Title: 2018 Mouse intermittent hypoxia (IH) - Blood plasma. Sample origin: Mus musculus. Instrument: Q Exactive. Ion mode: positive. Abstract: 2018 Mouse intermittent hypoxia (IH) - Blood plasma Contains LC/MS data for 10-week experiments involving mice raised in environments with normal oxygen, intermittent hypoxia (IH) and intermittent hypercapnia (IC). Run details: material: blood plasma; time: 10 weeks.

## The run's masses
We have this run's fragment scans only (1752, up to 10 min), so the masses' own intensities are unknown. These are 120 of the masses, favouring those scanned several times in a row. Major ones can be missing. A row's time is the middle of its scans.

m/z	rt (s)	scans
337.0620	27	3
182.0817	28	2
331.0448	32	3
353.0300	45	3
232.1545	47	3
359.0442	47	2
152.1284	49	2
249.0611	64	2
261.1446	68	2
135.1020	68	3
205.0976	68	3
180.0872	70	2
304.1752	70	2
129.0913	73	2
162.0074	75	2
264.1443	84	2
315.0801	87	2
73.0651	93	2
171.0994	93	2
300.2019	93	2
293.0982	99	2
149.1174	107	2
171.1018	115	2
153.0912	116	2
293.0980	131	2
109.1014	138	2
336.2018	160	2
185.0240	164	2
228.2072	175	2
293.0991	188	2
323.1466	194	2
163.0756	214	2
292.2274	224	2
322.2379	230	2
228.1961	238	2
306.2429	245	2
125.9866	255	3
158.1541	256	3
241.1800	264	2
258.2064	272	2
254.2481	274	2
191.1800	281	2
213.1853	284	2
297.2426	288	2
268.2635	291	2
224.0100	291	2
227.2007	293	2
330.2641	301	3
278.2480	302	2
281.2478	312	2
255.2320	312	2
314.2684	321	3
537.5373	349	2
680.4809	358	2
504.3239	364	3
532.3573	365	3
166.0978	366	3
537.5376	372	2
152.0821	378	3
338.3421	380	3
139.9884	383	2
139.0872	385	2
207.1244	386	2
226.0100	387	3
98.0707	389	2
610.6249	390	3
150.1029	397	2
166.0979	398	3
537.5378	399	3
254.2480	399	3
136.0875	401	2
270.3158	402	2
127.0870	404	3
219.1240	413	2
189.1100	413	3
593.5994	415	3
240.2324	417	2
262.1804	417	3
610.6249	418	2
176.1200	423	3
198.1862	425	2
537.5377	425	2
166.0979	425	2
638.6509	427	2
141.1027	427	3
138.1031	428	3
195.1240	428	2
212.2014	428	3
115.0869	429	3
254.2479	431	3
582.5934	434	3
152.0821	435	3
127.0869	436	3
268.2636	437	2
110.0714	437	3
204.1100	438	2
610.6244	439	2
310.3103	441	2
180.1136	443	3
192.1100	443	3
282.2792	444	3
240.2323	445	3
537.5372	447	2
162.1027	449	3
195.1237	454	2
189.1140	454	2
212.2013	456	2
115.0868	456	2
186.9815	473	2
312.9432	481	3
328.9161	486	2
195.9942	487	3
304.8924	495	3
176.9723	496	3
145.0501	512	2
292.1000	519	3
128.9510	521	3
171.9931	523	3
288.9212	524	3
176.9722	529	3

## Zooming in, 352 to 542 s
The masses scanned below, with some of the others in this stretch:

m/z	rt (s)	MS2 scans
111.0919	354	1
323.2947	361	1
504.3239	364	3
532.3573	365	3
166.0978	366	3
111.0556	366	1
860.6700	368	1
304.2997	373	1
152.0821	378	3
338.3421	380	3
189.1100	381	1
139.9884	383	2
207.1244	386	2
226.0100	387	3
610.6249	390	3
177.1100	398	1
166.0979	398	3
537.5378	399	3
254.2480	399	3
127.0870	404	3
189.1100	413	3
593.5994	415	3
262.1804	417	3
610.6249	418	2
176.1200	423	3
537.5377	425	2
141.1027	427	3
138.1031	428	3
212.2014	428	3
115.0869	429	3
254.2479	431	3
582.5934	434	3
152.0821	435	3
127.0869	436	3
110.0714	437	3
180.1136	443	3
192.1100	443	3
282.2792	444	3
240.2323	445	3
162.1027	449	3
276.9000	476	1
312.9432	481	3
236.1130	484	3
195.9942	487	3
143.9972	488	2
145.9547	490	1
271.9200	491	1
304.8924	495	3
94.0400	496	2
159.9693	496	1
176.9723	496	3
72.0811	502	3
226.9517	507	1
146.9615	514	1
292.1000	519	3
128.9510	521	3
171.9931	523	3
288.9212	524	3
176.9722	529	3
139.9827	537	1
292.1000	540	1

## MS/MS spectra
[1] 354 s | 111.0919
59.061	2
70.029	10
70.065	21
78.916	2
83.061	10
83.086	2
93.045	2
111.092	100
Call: Ion formula C6H11N2+; adduct and structure open. Estimated probability 1.00.
Annotated peaks:
59.061 C2H7N2+ (loss of C4H4)
70.065 C4H8N+ (loss of C2H3N)
83.061 C4H7N2+ (loss of C2H4)
111.092 C6H11N2+ (precursor)

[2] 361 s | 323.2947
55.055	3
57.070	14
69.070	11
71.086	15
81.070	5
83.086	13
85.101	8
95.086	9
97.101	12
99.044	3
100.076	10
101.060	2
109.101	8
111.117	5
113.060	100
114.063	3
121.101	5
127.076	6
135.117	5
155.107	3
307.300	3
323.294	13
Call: Ion formula C21H39O2+; adduct and structure open. Estimated probability 1.00.
Annotated peaks:
57.070 C4H9+
69.070 C5H9+
71.086 C5H11+
81.070 C6H9+
83.086 C6H11+
85.101 C6H13+
95.086 C7H11+
97.101 C7H13+
109.101 C8H13+
111.117 C8H15+
113.060 C6H9O2+
121.101 C9H13+
127.076 C7H11O2+
135.117 C10H15+
323.294 C21H39O2+ (precursor)

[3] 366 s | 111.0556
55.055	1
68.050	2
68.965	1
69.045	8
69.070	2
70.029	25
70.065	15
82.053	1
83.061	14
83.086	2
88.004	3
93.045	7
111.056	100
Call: Ion formula C5H7N2O+; adduct and structure open. Estimated probability 1.00.
Annotated peaks:
55.055 C4H7+ (loss of CN2O)
68.050 C4H6N+ (loss of HNCO)
69.045 C3H5N2+ (loss of C2H2O)
70.029 C3H4NO+ (loss of C2H3N)
83.061 C4H7N2+ (loss of CO)
93.045 C5H5N2+ (loss of H2O)
111.056 C5H7N2O+ (precursor)

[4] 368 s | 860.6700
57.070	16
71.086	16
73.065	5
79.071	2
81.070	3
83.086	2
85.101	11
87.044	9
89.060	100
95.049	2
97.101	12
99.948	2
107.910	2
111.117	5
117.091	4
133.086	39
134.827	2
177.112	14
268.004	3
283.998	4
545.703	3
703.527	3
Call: Tentatively CCCCCCCCCCCCCCCCCCOCCOCCOCCOCCOCCOCCOCCOCCOCCOCCOCCOCCOCCO or a related isomer (C44H90O14, [M+NH4]+). Estimated probability 0.58. Likely class: Organooxygen compounds.
Annotated peaks:
57.070 C4H9+
71.086 C5H11+
73.065 C4H9O+
85.101 C6H13+
87.044 C4H7O2+
89.060 C4H9O2+
97.101 C7H13+
111.117 C8H15+
117.091 C6H13O2+
133.086 C6H13O3+
177.112 C8H17O4+

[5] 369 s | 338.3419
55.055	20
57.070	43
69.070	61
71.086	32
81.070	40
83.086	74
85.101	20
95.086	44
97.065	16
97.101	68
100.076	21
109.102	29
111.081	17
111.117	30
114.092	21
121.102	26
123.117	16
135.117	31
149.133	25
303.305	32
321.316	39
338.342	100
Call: Ion formula C22H44NO+; adduct and structure open. Estimated probability 1.00. Likely class: Fatty Acyls. Possibly formed in the source.
Annotated peaks:
55.055 C4H7+
57.070 C4H9+
69.070 C5H9+
71.086 C5H11+
81.070 C6H9+
83.086 C6H11+
85.101 C6H13+
95.086 C7H11+
97.065 C6H9O+
97.101 C7H13+
100.076 C5H10NO+
109.102 C8H13+
111.081 C7H11O+
111.117 C8H15+
114.092 C6H12NO+
121.102 C9H13+
123.117 C9H15+
135.117 C10H15+
149.133 C11H17+
303.305 C22H39+ (loss of H2O + NH3)
321.316 C22H41O+ (loss of NH3)
338.342 C22H44NO+ (precursor)

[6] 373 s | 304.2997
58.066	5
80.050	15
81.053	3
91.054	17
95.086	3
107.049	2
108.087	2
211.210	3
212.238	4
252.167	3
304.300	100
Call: Tentatively Benzododecinium, CCCCCCCCCCCC[N+](C)(C)Cc1ccccc1 or a related isomer (C21H38N, [M]+). Estimated probability 0.67.
Annotated peaks:
58.066 C3H8N+
80.050 C5H6N+
91.054 C7H7+
95.086 C7H11+
212.238 C14H30N+ (loss of C7H8)
304.300 C21H38N+ (precursor)
Candidates for C21H38N [M]+, with the chance of each:
Benzododecinium, CCCCCCCCCCCC[N+](C)(C)Cc1ccccc1, p=0.33
Cetylpyridinium, CCCCCCCCCCCCCCCC[n+]1ccccc1, p=0.06
not listed, p=0.61

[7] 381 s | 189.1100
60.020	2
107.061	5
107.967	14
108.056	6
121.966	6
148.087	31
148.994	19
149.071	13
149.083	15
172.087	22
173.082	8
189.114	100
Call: Small ions: 108.056 C5H6N3+, 107.061 C6H7N2+.

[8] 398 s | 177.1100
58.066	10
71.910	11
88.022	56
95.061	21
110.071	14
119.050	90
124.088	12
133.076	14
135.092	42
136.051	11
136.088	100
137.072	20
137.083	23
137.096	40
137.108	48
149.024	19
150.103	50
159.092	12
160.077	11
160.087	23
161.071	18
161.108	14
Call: Small ions: 110.071 C5H8N3+, 95.061 C5H7N2+, 58.066 C3H8N+.

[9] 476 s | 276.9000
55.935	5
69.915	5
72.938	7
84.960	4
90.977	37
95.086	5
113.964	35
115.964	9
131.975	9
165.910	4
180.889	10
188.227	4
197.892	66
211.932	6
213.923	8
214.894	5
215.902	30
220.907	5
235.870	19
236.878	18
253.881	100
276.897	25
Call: Likely inorganic or metal-containing ion. Estimated probability 0.80.

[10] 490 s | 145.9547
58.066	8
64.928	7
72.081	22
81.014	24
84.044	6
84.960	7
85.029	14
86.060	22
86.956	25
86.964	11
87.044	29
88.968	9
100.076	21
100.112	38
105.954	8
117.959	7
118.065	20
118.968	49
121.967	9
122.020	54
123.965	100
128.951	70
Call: No confident match or formula.

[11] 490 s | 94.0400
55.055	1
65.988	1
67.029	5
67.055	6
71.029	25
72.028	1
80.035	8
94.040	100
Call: Precursor loses HCN to 67.029. Small ions: 67.029 C3H3N2+.

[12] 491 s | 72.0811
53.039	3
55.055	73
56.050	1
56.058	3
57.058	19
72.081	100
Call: Tentative composition C4H10N+. Estimated probability 0.87.
Annotated peaks:
55.055 C4H7+ (loss of NH3)
72.081 C4H10N+ (precursor)

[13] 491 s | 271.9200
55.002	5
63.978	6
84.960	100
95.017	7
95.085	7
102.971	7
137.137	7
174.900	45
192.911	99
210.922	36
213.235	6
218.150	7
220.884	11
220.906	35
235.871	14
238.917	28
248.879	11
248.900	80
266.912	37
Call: Likely inorganic or metal-containing ion. Estimated probability 0.80.

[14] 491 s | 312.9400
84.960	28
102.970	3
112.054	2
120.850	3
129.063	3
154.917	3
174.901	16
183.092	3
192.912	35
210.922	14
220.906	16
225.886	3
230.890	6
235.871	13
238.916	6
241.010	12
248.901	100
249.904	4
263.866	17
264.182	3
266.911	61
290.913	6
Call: Likely inorganic or metal-containing ion. Estimated probability 0.80.

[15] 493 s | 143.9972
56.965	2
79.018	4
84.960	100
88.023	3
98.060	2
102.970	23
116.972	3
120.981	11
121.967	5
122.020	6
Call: Likely inorganic or metal-containing ion. Estimated probability 0.80.

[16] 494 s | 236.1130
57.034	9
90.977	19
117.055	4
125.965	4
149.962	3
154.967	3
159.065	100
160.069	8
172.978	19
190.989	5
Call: [M+NH4]+ of C9H14O6; probably triacetin, CC(=O)OCC(COC(C)=O)OC(C)=O or a near isomer. Estimated probability 0.71.
Annotated peaks:
57.034 C3H5O+
117.055 C5H9O3+
159.065 C7H11O4+ (loss of C2H7NO2)
Candidates for C9H14O6 [M+NH4]+, with the chance of each:
triacetin, CC(=O)OCC(COC(C)=O)OC(C)=O, p=0.44
not listed, p=0.56

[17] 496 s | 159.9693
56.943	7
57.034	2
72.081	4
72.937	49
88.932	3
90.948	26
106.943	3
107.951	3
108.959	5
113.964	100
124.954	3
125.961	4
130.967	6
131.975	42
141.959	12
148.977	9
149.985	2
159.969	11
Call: Likely inorganic or metal-containing ion. Estimated probability 0.80.

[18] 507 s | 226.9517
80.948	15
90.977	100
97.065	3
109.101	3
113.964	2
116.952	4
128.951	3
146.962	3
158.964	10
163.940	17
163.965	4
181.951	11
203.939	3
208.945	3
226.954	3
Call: Likely salt cluster ion. Estimated probability 0.80.

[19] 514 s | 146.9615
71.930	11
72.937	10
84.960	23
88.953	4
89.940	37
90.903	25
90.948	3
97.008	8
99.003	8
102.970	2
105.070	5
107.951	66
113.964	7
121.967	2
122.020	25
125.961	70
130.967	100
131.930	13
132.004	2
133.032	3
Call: Likely inorganic or metal-containing ion. Estimated probability 0.80.

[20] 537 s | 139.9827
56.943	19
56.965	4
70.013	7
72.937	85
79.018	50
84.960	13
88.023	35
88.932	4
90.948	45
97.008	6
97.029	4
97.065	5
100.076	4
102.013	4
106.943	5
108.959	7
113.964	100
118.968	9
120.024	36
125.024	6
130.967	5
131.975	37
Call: Likely inorganic or metal-containing ion. Estimated probability 0.80.

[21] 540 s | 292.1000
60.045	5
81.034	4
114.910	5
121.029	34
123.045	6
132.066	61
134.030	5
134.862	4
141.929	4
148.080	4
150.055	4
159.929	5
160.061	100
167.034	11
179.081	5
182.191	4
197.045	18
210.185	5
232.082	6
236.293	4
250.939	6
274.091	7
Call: Small ions: 132.066 C5H10NO3+, 123.045 C7H7O2+. Candidate ion formulas, none certain: C9H19NNaO8+ 0.23.

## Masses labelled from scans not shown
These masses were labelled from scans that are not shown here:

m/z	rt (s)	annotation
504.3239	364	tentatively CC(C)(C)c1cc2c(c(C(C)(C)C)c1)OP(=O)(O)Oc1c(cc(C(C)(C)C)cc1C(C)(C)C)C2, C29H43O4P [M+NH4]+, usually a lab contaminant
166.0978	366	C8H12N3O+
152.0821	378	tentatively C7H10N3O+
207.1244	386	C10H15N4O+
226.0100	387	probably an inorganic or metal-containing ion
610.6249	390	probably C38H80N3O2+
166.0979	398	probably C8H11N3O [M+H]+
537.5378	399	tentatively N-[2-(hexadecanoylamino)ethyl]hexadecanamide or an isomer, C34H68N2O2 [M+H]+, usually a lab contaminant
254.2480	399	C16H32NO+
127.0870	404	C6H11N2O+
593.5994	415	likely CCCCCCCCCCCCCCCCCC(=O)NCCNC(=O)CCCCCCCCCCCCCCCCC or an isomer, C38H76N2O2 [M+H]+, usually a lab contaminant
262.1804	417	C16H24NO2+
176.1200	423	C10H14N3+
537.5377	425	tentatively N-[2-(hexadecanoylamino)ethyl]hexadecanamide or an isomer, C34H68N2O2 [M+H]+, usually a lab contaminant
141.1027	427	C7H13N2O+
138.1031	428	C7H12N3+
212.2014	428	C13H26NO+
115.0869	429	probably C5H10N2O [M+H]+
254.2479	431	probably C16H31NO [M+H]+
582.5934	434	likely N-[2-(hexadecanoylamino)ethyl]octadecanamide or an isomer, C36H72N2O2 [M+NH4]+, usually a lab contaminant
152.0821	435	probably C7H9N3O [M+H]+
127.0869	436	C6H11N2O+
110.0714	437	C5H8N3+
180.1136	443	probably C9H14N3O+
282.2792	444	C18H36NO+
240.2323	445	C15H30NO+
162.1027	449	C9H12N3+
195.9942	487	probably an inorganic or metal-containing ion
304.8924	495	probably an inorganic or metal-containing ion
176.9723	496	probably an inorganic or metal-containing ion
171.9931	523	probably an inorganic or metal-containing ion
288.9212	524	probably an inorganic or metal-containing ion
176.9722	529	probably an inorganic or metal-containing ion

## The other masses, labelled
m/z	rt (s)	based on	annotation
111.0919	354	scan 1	C6H11N2+
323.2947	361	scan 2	C21H39O2+
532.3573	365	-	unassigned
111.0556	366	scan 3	C5H7N2O+
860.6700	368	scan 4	tentatively CCCCCCCCCCCCCCCCCCOCCOCCOCCOCCOCCOCCOCCOCCOCCOCCOCCOCCOCCO or an isomer, C44H90O14 [M+NH4]+, usually a lab contaminant
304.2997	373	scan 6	tentatively Benzododecinium or an isomer, C21H38N [M]+, usually a lab contaminant
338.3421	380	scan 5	C22H44NO+
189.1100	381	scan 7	unassigned
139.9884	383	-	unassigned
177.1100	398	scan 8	unassigned
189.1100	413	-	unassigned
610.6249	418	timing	probably [M+NH4]+ of the molecule that gives 593.5994 (C38H76N2O2), usually a lab contaminant
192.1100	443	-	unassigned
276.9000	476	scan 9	probably an inorganic or metal-containing ion
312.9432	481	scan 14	probably an inorganic or metal-containing ion
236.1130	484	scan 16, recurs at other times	likely triacetin or an isomer, C9H14O6 [M+NH4]+ (perhaps background, or a peak's tail)
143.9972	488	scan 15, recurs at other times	probably an inorganic or metal-containing ion (perhaps background, or a peak's tail)
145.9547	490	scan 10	unassigned
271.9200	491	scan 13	probably an inorganic or metal-containing ion
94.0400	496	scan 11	unassigned
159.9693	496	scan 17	probably an inorganic or metal-containing ion
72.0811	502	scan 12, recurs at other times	tentatively C4H10N+ (perhaps background, or a peak's tail)
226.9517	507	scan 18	probably a salt cluster ion
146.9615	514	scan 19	probably an inorganic or metal-containing ion
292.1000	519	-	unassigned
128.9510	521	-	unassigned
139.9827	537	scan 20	probably an inorganic or metal-containing ion
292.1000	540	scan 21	unassigned

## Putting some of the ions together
- At 415 s, 2 masses probably come from one molecule, likely CCCCCCCCCCCCCCCCCC(=O)NCCNC(=O)CCCCCCCCCCCCCCCCC or an isomer (C38H76N2O2), usually a lab contaminant: 593.5994 [M+H]+ and 610.6249 [M+NH4]+.